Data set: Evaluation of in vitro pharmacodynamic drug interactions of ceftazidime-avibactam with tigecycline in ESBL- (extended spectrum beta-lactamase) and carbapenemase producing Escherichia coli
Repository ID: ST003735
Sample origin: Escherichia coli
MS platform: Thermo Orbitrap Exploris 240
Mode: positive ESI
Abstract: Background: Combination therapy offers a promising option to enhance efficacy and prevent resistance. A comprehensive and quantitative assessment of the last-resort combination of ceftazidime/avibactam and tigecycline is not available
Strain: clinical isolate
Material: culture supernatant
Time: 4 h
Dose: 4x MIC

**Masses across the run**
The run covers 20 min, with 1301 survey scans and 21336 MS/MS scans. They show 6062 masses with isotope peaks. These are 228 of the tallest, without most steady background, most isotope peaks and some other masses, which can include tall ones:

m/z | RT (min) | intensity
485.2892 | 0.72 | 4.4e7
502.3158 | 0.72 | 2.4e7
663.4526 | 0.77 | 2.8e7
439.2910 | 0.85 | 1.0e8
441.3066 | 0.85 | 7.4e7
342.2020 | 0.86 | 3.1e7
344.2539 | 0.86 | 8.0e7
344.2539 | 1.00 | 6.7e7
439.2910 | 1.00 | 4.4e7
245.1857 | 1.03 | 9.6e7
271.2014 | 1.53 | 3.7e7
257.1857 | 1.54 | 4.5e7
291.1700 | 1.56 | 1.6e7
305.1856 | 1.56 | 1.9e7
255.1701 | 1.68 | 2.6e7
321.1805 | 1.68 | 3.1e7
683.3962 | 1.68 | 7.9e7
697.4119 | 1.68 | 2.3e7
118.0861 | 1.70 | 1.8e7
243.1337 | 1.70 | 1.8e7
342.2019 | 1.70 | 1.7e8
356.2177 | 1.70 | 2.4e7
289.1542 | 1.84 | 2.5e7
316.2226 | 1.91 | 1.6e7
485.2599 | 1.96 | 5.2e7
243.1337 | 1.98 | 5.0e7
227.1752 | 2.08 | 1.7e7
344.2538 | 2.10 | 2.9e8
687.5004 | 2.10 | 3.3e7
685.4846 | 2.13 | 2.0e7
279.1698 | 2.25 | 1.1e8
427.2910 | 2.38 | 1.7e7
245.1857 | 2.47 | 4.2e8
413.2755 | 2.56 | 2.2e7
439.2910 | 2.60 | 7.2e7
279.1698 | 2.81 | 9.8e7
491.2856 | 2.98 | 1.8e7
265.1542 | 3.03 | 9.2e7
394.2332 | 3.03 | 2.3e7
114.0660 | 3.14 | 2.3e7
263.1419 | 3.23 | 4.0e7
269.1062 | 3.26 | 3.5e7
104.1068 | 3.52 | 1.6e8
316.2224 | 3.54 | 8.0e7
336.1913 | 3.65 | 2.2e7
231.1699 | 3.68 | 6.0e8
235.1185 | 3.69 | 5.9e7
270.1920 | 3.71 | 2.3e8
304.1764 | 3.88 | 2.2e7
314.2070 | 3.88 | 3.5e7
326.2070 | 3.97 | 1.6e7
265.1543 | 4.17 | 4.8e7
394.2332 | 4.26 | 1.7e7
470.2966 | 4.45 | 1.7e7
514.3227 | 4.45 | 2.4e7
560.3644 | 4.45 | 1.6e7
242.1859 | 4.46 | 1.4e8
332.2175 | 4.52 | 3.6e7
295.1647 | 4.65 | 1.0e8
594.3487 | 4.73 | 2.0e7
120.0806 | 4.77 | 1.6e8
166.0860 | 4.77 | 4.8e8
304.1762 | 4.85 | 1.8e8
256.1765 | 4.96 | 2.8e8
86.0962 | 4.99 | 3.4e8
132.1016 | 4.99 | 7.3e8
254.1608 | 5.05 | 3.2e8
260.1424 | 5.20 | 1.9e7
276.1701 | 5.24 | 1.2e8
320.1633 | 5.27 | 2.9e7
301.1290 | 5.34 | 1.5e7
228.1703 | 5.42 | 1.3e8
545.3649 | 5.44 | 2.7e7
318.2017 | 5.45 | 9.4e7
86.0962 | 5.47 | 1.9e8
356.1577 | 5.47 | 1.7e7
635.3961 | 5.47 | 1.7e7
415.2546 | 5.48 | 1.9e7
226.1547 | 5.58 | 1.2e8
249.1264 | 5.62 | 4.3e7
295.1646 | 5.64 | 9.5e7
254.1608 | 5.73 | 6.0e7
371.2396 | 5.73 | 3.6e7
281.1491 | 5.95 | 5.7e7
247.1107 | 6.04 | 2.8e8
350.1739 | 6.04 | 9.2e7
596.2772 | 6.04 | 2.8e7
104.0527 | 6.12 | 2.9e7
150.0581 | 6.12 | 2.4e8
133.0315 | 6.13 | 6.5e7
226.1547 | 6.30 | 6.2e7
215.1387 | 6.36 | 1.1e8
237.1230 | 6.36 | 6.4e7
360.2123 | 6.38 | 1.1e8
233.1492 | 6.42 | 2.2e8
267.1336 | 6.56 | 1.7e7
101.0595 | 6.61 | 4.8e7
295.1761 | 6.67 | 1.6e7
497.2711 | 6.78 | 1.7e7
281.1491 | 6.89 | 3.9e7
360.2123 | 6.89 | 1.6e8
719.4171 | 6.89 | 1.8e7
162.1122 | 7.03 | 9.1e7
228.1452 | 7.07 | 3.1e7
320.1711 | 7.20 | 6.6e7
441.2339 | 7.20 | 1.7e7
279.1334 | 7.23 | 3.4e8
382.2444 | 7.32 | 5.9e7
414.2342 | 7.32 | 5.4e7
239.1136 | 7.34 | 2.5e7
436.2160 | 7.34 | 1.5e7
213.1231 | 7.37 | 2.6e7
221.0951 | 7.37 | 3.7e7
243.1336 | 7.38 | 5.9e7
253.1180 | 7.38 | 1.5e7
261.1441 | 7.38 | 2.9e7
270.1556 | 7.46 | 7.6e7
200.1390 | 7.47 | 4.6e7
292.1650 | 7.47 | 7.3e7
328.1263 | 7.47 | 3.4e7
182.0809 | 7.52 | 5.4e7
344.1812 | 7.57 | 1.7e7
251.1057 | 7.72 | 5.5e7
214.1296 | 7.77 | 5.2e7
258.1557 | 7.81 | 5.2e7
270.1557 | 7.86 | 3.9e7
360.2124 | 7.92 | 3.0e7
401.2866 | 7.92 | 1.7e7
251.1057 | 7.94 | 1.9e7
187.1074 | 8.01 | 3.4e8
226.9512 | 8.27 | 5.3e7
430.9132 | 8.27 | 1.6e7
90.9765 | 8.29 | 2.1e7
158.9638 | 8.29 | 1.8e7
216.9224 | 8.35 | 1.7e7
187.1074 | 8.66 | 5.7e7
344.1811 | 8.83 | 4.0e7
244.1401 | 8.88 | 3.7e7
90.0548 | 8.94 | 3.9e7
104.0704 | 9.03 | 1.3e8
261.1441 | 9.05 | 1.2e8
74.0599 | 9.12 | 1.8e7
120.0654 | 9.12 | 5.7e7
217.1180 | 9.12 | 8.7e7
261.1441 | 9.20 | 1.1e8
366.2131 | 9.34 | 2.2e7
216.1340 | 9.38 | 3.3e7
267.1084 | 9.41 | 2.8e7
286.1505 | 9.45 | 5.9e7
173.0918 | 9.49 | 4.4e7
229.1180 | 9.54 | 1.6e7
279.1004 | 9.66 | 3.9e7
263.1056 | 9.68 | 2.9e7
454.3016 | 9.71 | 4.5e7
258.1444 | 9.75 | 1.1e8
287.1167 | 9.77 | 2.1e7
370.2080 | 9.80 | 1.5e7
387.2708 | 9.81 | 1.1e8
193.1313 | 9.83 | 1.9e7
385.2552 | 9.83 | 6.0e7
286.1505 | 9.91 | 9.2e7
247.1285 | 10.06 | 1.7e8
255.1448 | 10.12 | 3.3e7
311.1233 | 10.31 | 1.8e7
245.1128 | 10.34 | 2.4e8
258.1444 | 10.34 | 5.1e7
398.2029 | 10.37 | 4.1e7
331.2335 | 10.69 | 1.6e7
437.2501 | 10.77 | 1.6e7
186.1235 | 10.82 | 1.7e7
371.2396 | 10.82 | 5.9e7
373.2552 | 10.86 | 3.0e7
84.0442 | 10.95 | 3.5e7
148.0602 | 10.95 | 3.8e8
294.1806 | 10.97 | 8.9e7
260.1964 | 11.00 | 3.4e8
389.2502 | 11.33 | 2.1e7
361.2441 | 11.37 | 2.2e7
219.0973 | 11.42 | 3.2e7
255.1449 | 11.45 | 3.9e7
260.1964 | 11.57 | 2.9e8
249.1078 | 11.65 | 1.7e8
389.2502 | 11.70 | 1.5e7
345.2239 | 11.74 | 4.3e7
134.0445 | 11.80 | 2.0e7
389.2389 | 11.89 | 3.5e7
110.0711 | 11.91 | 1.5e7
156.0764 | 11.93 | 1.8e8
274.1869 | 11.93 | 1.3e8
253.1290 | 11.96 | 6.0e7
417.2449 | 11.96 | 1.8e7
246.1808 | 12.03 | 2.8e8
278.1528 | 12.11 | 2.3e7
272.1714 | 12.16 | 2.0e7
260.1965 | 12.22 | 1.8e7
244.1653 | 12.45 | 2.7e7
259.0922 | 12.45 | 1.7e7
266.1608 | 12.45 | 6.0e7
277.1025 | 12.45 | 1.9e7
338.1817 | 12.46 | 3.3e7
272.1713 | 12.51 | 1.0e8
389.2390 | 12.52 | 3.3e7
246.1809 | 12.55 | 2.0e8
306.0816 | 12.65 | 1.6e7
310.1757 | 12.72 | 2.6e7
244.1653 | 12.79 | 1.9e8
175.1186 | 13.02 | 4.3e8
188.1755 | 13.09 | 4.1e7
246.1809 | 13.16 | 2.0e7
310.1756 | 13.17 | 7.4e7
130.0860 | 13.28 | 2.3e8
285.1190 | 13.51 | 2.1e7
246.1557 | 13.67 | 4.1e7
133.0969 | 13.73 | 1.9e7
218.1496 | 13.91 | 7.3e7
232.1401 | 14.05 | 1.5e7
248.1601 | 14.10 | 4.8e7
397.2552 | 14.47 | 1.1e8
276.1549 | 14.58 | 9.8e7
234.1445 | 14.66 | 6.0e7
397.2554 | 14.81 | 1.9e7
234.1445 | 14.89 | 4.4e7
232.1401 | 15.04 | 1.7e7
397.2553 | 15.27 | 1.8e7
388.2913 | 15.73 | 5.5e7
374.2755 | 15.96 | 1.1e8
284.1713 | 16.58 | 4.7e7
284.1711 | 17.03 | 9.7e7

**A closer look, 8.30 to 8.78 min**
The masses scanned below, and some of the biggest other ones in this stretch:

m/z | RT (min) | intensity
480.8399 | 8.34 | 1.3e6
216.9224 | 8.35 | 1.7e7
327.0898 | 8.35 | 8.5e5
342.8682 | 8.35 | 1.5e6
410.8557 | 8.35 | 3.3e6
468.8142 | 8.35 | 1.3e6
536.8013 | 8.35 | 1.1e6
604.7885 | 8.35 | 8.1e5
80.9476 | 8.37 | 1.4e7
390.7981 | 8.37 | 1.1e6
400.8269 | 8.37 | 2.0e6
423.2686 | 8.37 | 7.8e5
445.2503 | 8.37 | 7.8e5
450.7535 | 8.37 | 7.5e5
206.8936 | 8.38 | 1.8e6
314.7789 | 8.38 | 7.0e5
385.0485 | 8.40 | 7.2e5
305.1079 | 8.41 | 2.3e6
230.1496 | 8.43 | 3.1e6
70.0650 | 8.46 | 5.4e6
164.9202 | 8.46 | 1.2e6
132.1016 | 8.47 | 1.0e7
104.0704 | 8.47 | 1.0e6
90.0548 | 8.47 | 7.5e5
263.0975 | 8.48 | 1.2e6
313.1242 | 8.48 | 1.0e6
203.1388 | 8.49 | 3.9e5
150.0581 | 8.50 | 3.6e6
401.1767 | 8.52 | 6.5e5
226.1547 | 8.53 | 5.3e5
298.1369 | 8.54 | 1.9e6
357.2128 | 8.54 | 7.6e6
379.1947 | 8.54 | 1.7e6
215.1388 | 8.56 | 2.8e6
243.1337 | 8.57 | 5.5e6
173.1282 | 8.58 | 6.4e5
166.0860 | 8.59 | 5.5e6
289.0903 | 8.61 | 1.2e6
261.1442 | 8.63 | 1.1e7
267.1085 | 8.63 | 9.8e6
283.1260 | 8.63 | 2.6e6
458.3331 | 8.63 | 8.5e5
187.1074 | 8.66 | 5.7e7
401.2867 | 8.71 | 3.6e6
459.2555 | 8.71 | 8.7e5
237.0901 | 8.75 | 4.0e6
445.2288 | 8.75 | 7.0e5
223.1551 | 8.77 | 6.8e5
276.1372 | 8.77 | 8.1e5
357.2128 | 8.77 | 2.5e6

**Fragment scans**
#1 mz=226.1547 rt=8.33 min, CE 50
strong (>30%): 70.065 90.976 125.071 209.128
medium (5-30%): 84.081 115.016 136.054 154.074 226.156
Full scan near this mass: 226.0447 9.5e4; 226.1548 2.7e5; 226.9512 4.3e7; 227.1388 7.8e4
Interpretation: Ion formula probably C11H20N3O2+. (p = 0.68).
Annotated peaks:
  70.065 C4H8N+
  84.081 C5H10N+
  125.071 C6H9N2O+
  154.074 C7H10N2O2+•
  209.128 C11H17N2O2+
  226.156 precursor
Chance of each structure for C11H19N3O2 [M+H]+:
  42% NCCCCC1NC(=O)C2CCCN2C1=O
  58% none of these

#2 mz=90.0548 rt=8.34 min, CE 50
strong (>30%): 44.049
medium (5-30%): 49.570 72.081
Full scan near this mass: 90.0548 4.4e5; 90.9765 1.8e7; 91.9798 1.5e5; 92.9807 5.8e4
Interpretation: Tentatively Alanine, CC(N)C(=O)O (C3H7NO2, [M+H]+). (p = 0.51). Likely class: Carboxylic acids and derivatives.
Annotated peaks:
  44.049 C2H6N+
Chance of each structure for C3H7NO2 [M+H]+:
  51% Alanine, CC(N)C(=O)O
  13% Sarcosine, CNCC(=O)O
  36% none of these

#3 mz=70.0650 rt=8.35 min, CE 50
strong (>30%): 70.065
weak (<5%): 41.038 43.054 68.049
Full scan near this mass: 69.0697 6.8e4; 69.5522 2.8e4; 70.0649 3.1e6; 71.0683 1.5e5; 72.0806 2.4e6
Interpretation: The ion is C4H8N+. Possibly formed in the source. (p = 0.99).
Annotated peaks:
  41.038 C3H5+
  43.054 C3H7+
  70.065 precursor

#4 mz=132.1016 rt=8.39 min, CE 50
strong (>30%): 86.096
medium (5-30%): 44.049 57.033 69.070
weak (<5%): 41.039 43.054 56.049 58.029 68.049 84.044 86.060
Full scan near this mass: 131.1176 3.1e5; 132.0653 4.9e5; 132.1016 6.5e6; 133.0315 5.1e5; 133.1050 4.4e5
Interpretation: Formula C6H13NO2, ion [M+H]+. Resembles Leucine (CC(C)CC(N)C(=O)O) but not peak for peak; possibly an isomer. The spectrum does not separate it from Norleucine (CCCCC(N)C(=O)O).
Annotated peaks:
  41.039 C3H5+
  43.054 C3H7+
  44.049 C2H6N+
  69.070 C5H9+
  86.096 C5H12N+

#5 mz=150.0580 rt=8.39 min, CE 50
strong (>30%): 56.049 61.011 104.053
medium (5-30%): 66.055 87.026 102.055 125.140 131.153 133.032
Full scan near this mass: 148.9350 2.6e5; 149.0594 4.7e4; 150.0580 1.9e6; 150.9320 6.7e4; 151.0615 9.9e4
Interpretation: C5H11NO2S, seen as [M+H]+. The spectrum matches Methionine, O=C(O)C(N)CCSC (MSI level 2).
Annotated peaks:
  56.049 C3H6N+
  61.011 C2H5S+
  87.026 C4H7S+
  102.055 C4H8NO2+
  104.053 C4H10NS+
  133.032 C5H9O2S+

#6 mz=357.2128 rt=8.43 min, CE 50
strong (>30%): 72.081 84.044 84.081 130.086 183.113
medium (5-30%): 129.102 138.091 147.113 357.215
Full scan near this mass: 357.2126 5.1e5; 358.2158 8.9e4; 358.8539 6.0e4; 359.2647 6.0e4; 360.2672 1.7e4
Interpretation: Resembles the [M+H]+ spectrum of PyroGlu-Pro-Lys (NCCCCC(NC(=O)C1CCCN1C(=O)C1CCC(=O)N1)C(=O)O, m/z 355.1976); the precursor differs by +H2. Ion C16H29N4O5+, neutral C16H28N4O5. Suggests two more hydrogens (a reduced form). The scaffold is a hypothesis.
Annotated peaks:
  72.081 C4H10N+
  84.044 C4H6NO+
  84.081 C5H10N+
  129.102 C6H13N2O+
  130.086 C6H12NO2+
  147.113 C6H15N2O2+
  183.113 C9H15N2O2+
  357.215 precursor

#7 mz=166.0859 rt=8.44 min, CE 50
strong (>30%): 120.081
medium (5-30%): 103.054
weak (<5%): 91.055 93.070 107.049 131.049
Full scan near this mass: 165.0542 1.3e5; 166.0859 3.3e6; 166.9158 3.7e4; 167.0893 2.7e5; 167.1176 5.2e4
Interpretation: Putatively Phenylalanine (C9H11NO2, [M+H]+): NC(Cc1ccccc1)C(=O)O.
Annotated peaks:
  91.055 C7H7+
  93.070 C7H9+
  103.054 C8H7+
  107.049 C7H7O+
  120.081 C8H10N+
  131.049 C9H7O+

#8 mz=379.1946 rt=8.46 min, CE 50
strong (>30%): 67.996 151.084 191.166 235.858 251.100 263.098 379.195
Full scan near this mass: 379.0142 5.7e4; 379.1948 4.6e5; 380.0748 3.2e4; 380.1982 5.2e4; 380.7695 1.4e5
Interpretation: Elutes with scan 6, and together they fit one molecule, C16H28N4O5, as [M+H]+ there and [M+Na]+ here. That would make the ion C16H28N4NaO5+.
Annotated peaks:
  151.084 C6H12N2NaO+
  191.166 C13H21N+•
  251.100 C10H16N2NaO4+
  379.195 precursor
Chance of each structure for C16H28N4O5 [M+Na]+:
  19% PyroGlu-Val-Lys, CC(C)C(NC(=O)C1CCC(=O)N1)C(=O)NC(CCCCN)C(=O)O
  3% CC(C)C1NC(=O)C(CCC(=O)NC(CCCCN)C(=O)O)NC1=O (in silico)
  78% none of these

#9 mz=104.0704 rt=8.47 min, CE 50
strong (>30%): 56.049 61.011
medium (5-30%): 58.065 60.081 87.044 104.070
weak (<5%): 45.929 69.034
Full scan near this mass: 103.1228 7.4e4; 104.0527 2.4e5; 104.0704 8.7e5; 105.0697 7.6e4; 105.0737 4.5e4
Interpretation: C4H10NO2+; most likely C4H9NO2 as [M+H]+. No structure assigned. (p = 0.86).
Annotated peaks:
  56.049 C3H6N+
  58.065 C3H8N+
  60.081 C3H10N+
  69.034 C4H5O+
  87.044 C4H7O2+
  104.070 precursor
Chance of each structure for C4H9NO2 [M+H]+:
  11% (3-aminooxetan-3-yl)methanol, NC1(CO)COC1
  89% none of these

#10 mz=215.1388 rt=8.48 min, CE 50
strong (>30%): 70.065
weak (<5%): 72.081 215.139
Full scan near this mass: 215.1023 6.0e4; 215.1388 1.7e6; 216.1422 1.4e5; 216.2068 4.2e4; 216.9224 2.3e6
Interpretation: [M+H]+ of C10H18N2O3; probably H-Pro-Val-OH, CC(C)C(NC(=O)C1CCCN1)C(=O)O or a near isomer. (p = 0.78).
Annotated peaks:
  70.065 C4H8N+
  215.139 precursor

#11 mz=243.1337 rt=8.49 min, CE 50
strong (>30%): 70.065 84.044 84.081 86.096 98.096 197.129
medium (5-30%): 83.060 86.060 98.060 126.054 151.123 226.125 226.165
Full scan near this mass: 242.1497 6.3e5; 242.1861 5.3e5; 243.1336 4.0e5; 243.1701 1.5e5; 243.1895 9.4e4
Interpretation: C11H19N2O4+; most likely C11H18N2O4 as [M+H]+. No structure assigned. This scan alone may not settle the call. (p = 0.75) The spectrum may be mixed.
Annotated peaks:
  70.065 C4H8N+
  83.060 C4H7N2+
  84.044 C4H6NO+
  84.081 C5H10N+
  86.060 C4H8NO+
  86.096 C5H12N+
  98.060 C5H8NO+
  98.096 C6H12N+
  126.054 C6H8NO2+
  151.123 C9H15N2+
  197.129 C10H17N2O2+

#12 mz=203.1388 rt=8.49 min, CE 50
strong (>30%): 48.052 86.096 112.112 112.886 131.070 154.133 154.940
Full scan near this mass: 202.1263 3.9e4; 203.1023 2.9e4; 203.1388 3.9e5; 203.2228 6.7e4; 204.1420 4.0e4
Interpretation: Ion formula probably C9H19N2O3+. (p = 0.88).
Annotated peaks:
  86.096 C5H12N+
  112.112 C7H14N+
  131.070 C6H11O3+
Chance of each structure for C9H18N2O3 [M+H]+:
  11% Leu-ala, CC(C)CC(N)C(=O)NC(C)C(=O)O
  4% Ala-Ile, CCC(C)C(NC(=O)C(C)N)C(=O)O
  85% none of these

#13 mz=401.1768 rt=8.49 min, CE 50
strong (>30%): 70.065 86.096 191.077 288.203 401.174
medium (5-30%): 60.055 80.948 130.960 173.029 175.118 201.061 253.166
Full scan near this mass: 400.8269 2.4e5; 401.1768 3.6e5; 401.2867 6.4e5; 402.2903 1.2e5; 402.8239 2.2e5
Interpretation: Appears at about the same time as scan 6, and together they fit one molecule, C16H28N4O5, as [M+H]+ there and [M+2Na-H]+ here. From this scan alone: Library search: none. No formula scored well. Small ions: 86.096 C5H12N+, 70.065 C4H8N+. Possible markers: 86.096 (leucine or isoleucine immonium), 70.065 (proline immonium). The spectrum may be mixed.

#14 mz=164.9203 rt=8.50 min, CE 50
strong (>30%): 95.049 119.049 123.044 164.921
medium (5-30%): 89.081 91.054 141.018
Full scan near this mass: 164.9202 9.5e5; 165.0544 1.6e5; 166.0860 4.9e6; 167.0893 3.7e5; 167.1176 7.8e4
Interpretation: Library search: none. No formula scored well.

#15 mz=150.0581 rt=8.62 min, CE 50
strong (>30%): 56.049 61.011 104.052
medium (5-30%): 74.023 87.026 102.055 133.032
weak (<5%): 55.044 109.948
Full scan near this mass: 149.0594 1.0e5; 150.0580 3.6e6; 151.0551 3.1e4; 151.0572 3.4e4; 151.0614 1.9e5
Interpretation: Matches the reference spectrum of Methionine. Formula C5H11NO2S, ion [M+H]+, structure CSCCC(N)C(=O)O.
Annotated peaks:
  56.049 C3H6N+
  61.011 C2H5S+
  74.023 C2H4NO2+
  87.026 C4H7S+
  102.055 C4H8NO2+
  104.052 C4H10NS+
  133.032 C5H9O2S+

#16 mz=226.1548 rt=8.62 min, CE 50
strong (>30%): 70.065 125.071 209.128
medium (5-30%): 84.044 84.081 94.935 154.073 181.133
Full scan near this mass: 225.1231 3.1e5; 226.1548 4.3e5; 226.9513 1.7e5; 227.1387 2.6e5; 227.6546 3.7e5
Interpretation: C11H20N3O2+; most likely C11H19N3O2 as [M+H]+. No structure assigned. (p = 0.82).
Annotated peaks:
  70.065 C4H8N+
  84.044 C4H6NO+
  84.081 C5H10N+
  125.071 C6H9N2O+
  154.073 C7H10N2O2+•
  181.133 C10H17N2O+
  209.128 C11H17N2O2+

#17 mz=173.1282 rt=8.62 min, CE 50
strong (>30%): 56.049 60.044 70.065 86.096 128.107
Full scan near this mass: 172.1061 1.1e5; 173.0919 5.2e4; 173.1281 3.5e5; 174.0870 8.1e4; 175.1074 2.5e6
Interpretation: The ion is C8H17N2O2+. (p = 1.00).
Annotated peaks:
  56.049 C3H6N+
  60.044 C2H6NO+
  70.065 C4H8N+
  86.096 C5H12N+
  128.107 C7H14NO+

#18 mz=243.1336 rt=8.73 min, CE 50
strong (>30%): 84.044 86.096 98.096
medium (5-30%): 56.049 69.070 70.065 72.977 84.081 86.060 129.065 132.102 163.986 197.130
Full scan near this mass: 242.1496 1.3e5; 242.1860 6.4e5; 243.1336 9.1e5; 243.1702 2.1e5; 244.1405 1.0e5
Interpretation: The ion is C11H19N2O4+. (p = 1.00).
Annotated peaks:
  56.049 C3H6N+
  69.070 C5H9+
  70.065 C4H8N+
  84.044 C4H6NO+
  84.081 C5H10N+
  86.060 C4H8NO+
  86.096 C5H12N+
  98.096 C6H12N+
  132.102 C6H14NO2+

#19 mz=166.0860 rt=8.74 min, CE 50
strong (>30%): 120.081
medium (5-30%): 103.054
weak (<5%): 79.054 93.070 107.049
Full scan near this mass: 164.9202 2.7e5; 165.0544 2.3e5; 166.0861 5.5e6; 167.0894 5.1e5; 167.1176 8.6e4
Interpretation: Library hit: Phenylalanine; C9H11NO2; [M+H]+; NC(Cc1ccccc1)C(=O)O.
Annotated peaks:
  79.054 C6H7+
  93.070 C7H9+
  103.054 C8H7+
  107.049 C7H7O+
  120.081 C8H10N+

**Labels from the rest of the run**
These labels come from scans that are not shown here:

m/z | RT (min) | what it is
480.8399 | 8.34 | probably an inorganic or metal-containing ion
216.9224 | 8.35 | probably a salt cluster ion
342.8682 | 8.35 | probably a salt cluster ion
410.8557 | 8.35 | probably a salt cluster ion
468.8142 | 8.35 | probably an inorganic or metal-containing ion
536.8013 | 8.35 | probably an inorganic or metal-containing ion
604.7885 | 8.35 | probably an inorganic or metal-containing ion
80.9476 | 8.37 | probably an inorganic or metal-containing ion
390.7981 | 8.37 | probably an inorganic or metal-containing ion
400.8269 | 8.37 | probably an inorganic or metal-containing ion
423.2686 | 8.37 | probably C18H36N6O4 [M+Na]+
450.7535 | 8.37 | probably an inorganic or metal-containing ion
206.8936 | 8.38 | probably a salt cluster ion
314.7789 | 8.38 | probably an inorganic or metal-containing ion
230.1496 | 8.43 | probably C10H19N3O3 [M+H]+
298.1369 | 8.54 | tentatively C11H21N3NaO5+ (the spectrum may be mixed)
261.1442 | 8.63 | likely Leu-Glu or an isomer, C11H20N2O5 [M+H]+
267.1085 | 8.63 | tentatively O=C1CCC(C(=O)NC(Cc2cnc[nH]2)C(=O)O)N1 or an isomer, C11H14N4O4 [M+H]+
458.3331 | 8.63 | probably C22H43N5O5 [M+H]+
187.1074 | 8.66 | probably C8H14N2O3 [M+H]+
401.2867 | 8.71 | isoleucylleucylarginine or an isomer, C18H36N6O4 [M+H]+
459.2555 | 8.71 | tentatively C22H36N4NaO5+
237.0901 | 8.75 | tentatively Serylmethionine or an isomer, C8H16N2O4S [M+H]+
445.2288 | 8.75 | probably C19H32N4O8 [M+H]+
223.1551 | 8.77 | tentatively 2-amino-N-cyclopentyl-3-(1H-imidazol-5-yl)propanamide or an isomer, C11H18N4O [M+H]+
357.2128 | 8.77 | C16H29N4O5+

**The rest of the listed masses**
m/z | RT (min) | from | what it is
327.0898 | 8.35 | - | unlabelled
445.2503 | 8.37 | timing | probably [M+2Na-H]+ of the molecule that gives 423.2686 (C18H36N6O4)
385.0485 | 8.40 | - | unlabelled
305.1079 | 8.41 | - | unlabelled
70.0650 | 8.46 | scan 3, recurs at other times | C4H8N+ (perhaps background, or a peak's tail)
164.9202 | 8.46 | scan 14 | unlabelled
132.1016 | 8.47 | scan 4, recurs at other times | tentatively Leucine or an isomer, C6H13NO2 [M+H]+ (perhaps background, or a peak's tail)
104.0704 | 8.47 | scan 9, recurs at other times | probably C4H9NO2 [M+H]+ (perhaps background, or a peak's tail)
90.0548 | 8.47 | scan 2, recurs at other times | tentatively Alanine, C3H7NO2 [M+H]+ (perhaps background, or a peak's tail)
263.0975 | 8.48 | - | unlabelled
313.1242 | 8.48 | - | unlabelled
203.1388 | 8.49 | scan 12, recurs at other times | tentatively C9H19N2O3+ (perhaps background, or a peak's tail)
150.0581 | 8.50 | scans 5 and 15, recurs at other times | putatively Methionine, C5H11NO2S [M+H]+ (perhaps background, or a peak's tail)
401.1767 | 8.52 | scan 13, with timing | probably [M+2Na-H]+ of the molecule that gives 357.2128 (C16H28N4O5)
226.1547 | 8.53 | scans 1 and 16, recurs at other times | probably C11H19N3O2 [M+H]+ (perhaps background, or a peak's tail)
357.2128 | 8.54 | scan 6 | probably C16H28N4O5 [M+H]+
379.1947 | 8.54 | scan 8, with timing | probably [M+Na]+ of the molecule that gives 357.2128 (C16H28N4O5)
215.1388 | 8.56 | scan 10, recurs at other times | likely H-Pro-Val-OH or an isomer, C10H18N2O3 [M+H]+ (perhaps background, or a peak's tail)
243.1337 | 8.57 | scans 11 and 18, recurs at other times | probably C11H18N2O4 [M+H]+ (the spectrum may be mixed) (perhaps background, or a peak's tail)
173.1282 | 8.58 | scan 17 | C8H17N2O2+
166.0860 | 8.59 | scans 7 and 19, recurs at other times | putatively Phenylalanine, C9H11NO2 [M+H]+ (perhaps background, or a peak's tail)
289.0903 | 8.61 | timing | probably [M+Na]+ of the molecule that gives 267.1085 (tentatively O=C1CCC(C(=O)NC(Cc2cnc[nH]2)C(=O)O)N1 or an isomer)
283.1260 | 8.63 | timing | probably [M+Na]+ of the molecule that gives 261.1442 (likely Leu-Glu or an isomer)
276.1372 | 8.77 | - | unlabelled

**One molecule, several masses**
- At 8.37 min, 2 masses probably come from one molecule, C18H36N6O4: 423.2686 [M+Na]+ and 445.2503 [M+2Na-H]+.
- At 8.54 min, 3 masses probably come from one molecule, C16H28N4O5: 357.2128 [M+H]+, 379.1947 [M+Na]+ and 401.1767 [M+2Na-H]+.
- At 8.63 min, 2 masses probably come from one molecule, likely Leu-Glu or an isomer (C11H20N2O5): 261.1442 [M+H]+ and 283.1260 [M+Na]+.
- At 8.63 min, 2 masses probably come from one molecule, tentatively O=C1CCC(C(=O)NC(Cc2cnc[nH]2)C(=O)O)N1 or an isomer (C11H14N4O4): 267.1085 [M+H]+ and 289.0903 [M+Na]+.